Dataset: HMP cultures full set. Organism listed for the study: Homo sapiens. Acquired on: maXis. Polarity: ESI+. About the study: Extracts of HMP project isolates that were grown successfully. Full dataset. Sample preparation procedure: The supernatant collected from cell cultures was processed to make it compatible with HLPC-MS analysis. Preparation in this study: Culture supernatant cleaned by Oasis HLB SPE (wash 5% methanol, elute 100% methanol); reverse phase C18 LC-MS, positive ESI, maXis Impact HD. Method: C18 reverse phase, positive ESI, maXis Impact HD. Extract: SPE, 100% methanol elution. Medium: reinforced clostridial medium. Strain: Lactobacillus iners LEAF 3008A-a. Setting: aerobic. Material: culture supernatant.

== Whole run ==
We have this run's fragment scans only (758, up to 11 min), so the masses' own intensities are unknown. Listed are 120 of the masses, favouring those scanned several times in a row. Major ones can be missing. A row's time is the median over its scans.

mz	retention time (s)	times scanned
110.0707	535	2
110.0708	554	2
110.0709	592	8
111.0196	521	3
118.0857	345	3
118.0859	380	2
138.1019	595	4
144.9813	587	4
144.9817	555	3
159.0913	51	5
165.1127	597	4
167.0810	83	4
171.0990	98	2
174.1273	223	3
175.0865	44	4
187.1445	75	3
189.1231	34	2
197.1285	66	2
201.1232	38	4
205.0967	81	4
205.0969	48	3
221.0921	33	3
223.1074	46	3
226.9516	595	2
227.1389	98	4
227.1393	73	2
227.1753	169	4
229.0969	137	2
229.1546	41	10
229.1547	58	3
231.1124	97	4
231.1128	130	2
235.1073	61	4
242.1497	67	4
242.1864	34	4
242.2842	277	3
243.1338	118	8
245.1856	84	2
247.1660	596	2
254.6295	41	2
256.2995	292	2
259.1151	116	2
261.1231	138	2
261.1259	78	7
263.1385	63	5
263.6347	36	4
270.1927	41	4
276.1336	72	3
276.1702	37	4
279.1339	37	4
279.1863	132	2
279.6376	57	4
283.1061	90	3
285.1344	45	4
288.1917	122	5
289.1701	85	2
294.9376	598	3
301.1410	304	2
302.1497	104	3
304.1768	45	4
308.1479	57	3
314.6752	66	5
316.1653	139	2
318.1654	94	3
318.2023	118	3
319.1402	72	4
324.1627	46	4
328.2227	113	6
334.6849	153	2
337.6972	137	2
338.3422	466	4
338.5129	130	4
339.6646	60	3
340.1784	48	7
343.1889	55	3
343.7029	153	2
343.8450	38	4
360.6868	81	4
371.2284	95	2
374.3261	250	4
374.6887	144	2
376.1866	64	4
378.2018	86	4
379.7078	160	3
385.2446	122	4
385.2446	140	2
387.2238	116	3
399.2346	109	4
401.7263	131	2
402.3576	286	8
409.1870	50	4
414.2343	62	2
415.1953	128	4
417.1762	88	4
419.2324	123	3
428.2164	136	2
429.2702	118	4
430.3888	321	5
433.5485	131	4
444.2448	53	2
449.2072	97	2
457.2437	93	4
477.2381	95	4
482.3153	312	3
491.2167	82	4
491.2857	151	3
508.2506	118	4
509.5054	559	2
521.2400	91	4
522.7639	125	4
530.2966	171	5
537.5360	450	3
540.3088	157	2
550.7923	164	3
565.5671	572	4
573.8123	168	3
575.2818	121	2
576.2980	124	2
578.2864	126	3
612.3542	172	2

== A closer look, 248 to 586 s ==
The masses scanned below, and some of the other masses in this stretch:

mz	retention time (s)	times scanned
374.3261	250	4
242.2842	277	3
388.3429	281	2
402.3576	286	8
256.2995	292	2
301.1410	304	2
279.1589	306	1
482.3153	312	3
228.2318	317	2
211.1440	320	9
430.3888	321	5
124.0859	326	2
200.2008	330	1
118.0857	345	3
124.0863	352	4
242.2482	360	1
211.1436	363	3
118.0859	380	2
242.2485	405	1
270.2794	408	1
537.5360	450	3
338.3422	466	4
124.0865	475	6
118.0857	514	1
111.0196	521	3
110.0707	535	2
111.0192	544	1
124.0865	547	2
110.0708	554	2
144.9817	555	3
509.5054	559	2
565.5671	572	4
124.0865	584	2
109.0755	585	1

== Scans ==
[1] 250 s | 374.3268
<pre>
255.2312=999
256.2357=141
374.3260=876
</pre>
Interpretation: Ion formula C21H44NO4+; adduct and structure open.
Fragment ions:
374.3260 = precursor
255.2312 = C16H31O2+

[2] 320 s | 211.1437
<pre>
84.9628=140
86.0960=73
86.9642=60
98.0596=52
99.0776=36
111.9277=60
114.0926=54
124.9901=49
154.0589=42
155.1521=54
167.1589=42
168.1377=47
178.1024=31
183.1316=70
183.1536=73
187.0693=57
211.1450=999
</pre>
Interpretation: Tentative composition C11H19N2O2+.

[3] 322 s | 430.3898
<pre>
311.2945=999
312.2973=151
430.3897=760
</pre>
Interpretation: Tentatively bis(2-hydroxyethyl)-methyl-(2-octadecanoyloxyethyl)azanium, CCCCCCCCCCCCCCCCCC(=O)OCC[N+](C)(CCO)CCO or a related isomer (C25H52NO4, [M]+).
Fragment ions:
430.3897 = precursor
311.2945 = C20H39O2+

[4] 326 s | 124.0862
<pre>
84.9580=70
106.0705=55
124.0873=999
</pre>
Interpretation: Tentative composition C6H10N3+. A better scan would help confirm this.

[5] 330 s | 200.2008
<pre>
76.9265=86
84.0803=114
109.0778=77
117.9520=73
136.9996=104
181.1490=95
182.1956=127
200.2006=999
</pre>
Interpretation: Likely formula C12H25NO ([M+H]+, ion C12H26NO+).

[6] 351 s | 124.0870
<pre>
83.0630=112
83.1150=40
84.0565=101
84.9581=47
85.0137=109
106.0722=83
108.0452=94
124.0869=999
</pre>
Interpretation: Tentative composition C6H10N3+.

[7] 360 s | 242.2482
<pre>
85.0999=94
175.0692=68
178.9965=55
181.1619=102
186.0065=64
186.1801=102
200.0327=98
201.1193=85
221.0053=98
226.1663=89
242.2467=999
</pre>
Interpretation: Tentative composition C15H32NO+. A better scan would help confirm this.

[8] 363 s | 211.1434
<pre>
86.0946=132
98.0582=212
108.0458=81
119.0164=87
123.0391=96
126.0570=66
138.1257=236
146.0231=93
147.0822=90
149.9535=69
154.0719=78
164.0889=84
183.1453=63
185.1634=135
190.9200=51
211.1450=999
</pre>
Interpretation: Ion formula C11H19N2O2+; adduct and structure open. A better scan would help confirm this.

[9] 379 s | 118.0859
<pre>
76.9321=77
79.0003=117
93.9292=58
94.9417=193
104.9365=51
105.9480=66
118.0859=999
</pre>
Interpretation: Tentative composition C5H12NO2+.

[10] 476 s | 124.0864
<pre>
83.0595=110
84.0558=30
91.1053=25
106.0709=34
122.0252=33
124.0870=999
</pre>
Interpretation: Ion formula C6H10N3+; adduct and structure open.
Fragment ions:
124.0870 = precursor
84.0558 = C3H6N3+ (loss of C3H4)
83.0595 = C4H7N2+ (loss of C2H3N)

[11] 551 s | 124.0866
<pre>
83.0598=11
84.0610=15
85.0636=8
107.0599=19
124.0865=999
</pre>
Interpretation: Ion formula C6H10N3+; adduct and structure open.
Fragment ions:
124.0865 = precursor
107.0599 = C6H7N2+ (loss of NH3)
83.0598 = C4H7N2+ (loss of C2H3N)

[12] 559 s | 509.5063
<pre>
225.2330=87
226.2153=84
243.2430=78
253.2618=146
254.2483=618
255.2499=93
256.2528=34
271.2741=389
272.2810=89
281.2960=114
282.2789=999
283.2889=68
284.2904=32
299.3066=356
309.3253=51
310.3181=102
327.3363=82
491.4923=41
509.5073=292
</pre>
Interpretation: Likely formula C32H64N2O2 ([M+H]+, ion C32H65N2O2+). Class: Fatty Acyls.
Fragment ions:
509.5073 = precursor
491.4923 = C32H63N2O+ (loss of H2O)
327.3363 = C20H43N2O+
309.3253 = C20H41N2+
299.3066 = C18H39N2O+
282.2789 = C18H36NO+
281.2960 = C18H37N2+
271.2741 = C16H35N2O+
254.2483 = C16H32NO+
253.2618 = C16H33N2+
243.2430 = C14H31N2O+
226.2153 = C14H28NO+
225.2330 = C14H29N2+
Structure candidates for C32H64N2O2 [M+H]+, most likely first:
N-[2-(tetradecanoylamino)ethyl]hexadecanamide, CCCCCCCCCCCCCCCC(=O)NCCNC(=O)CCCCCCCCCCCCC 0.50
none of these 0.50

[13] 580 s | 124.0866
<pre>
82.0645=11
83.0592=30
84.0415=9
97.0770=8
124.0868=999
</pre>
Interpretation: Ion formula C6H10N3+; adduct and structure open.
Fragment ions:
124.0868 = precursor
83.0592 = C4H7N2+ (loss of C2H3N)
82.0645 = C5H8N+ (loss of CH2N2)

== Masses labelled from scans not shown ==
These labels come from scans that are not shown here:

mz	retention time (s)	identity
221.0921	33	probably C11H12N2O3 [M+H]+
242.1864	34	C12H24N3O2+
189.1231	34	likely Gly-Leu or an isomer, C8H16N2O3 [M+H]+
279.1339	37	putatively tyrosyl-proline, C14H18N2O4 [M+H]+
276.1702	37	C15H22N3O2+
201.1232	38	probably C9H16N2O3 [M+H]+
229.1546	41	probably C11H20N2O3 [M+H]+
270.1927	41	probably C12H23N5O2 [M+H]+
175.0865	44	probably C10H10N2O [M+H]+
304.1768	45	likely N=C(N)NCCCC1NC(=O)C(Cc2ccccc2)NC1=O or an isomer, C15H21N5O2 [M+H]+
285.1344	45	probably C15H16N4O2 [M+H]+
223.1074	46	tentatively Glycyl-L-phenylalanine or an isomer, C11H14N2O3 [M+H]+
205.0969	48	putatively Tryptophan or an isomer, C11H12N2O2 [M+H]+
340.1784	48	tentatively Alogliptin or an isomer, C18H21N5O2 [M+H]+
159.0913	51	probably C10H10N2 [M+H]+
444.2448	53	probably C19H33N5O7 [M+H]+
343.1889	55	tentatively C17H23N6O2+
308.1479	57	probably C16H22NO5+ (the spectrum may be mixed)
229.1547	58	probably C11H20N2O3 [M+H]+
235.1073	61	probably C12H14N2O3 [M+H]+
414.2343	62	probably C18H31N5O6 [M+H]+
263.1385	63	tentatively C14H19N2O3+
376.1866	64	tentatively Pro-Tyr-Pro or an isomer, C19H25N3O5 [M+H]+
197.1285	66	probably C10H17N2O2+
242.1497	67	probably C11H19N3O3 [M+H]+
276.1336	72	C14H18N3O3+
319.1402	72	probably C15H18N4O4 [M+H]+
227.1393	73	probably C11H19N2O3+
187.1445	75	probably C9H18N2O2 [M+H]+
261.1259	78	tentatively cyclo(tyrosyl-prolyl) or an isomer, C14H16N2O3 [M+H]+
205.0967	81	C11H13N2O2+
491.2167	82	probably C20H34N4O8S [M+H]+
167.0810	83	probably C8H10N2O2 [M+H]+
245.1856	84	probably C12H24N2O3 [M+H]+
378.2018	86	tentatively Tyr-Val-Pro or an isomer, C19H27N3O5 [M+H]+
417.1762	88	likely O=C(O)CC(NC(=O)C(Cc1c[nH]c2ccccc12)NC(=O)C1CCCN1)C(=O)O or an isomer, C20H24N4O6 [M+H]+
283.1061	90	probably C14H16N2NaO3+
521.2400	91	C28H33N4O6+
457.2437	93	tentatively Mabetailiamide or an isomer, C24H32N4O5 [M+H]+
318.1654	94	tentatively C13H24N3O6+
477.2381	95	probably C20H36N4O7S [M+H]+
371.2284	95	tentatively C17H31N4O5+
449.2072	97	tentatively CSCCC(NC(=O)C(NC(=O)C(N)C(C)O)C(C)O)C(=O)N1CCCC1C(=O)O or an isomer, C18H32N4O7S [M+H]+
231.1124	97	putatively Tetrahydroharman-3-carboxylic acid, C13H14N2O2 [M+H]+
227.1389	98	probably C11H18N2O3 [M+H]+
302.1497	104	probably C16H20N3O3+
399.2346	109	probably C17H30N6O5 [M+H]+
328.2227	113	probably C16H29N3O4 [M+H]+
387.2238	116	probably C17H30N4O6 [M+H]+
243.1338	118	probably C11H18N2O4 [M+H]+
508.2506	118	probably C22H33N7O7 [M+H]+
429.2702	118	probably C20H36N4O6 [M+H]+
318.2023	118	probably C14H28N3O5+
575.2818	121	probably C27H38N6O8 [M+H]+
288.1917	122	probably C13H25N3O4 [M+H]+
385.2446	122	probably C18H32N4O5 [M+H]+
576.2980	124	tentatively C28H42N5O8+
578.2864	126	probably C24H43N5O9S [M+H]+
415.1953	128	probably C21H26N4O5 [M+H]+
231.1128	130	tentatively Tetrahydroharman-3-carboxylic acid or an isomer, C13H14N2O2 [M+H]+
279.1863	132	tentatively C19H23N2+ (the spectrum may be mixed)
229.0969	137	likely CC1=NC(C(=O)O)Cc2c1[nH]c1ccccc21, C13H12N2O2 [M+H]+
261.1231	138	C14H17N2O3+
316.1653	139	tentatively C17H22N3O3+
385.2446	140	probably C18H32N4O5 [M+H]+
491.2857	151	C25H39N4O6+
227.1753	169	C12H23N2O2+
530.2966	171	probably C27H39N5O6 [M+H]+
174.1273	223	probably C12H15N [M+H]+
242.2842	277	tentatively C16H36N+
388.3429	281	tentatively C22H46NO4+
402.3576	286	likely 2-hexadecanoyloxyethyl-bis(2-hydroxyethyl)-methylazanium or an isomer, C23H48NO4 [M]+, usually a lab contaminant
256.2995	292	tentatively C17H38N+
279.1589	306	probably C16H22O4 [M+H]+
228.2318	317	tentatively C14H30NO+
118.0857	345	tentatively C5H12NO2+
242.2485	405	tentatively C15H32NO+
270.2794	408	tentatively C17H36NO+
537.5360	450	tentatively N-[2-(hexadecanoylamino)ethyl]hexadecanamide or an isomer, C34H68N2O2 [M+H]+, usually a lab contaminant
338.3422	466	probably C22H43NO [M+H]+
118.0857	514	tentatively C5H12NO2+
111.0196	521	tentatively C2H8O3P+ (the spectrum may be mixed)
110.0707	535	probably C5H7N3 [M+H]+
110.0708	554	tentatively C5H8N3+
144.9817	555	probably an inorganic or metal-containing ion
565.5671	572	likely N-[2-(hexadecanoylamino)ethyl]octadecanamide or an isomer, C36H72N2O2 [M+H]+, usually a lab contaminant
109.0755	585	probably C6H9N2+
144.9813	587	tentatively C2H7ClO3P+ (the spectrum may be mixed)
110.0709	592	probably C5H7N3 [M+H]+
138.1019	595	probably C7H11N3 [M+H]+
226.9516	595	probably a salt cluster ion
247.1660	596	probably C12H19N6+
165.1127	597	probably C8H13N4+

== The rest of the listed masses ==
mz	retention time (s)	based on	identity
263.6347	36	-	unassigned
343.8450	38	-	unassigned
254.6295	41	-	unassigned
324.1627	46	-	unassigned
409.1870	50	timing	probably [2M+H]+ of the molecule that gives 205.0969 (putatively Tryptophan or an isomer)
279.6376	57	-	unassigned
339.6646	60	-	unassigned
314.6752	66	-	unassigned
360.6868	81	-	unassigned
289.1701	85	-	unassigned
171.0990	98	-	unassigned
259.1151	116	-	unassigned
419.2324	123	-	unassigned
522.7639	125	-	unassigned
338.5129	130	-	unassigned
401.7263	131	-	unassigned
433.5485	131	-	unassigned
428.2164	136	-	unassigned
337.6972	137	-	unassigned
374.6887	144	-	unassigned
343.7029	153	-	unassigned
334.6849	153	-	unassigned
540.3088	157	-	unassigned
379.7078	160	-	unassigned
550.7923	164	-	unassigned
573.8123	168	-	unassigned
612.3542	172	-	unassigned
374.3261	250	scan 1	C21H44NO4+
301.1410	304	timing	probably [M+Na]+ of the molecule that gives 279.1589 (C16H22O4)
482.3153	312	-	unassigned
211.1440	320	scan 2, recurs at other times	tentatively C11H19N2O2+ (perhaps background, or a peak's tail)
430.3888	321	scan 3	tentatively bis(2-hydroxyethyl)-methyl-(2-octadecanoyloxyethyl)azanium or an isomer, C25H52NO4 [M]+, usually a lab contaminant
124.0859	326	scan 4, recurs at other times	tentatively C6H10N3+ (perhaps background, or a peak's tail)
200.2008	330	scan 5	probably C12H25NO [M+H]+
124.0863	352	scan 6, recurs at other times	tentatively C6H10N3+ (perhaps background, or a peak's tail)
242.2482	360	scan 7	tentatively C15H32NO+
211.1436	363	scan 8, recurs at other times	probably C11H19N2O2+ (perhaps background, or a peak's tail)
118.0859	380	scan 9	tentatively C5H12NO2+
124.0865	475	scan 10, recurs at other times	C6H10N3+ (perhaps background, or a peak's tail)
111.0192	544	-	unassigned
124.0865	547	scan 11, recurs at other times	C6H10N3+ (perhaps background, or a peak's tail)
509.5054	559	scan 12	probably C32H64N2O2 [M+H]+
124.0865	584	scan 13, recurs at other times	C6H10N3+ (perhaps background, or a peak's tail)
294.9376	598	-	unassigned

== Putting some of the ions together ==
- At 48 s, 2 masses probably come from one molecule, putatively Tryptophan or an isomer (C11H12N2O2): 205.0969 [M+H]+ and 409.1870 [2M+H]+.
- At 306 s, 2 masses probably come from one molecule, C16H22O4: 279.1589 [M+H]+ and 301.1410 [M+Na]+.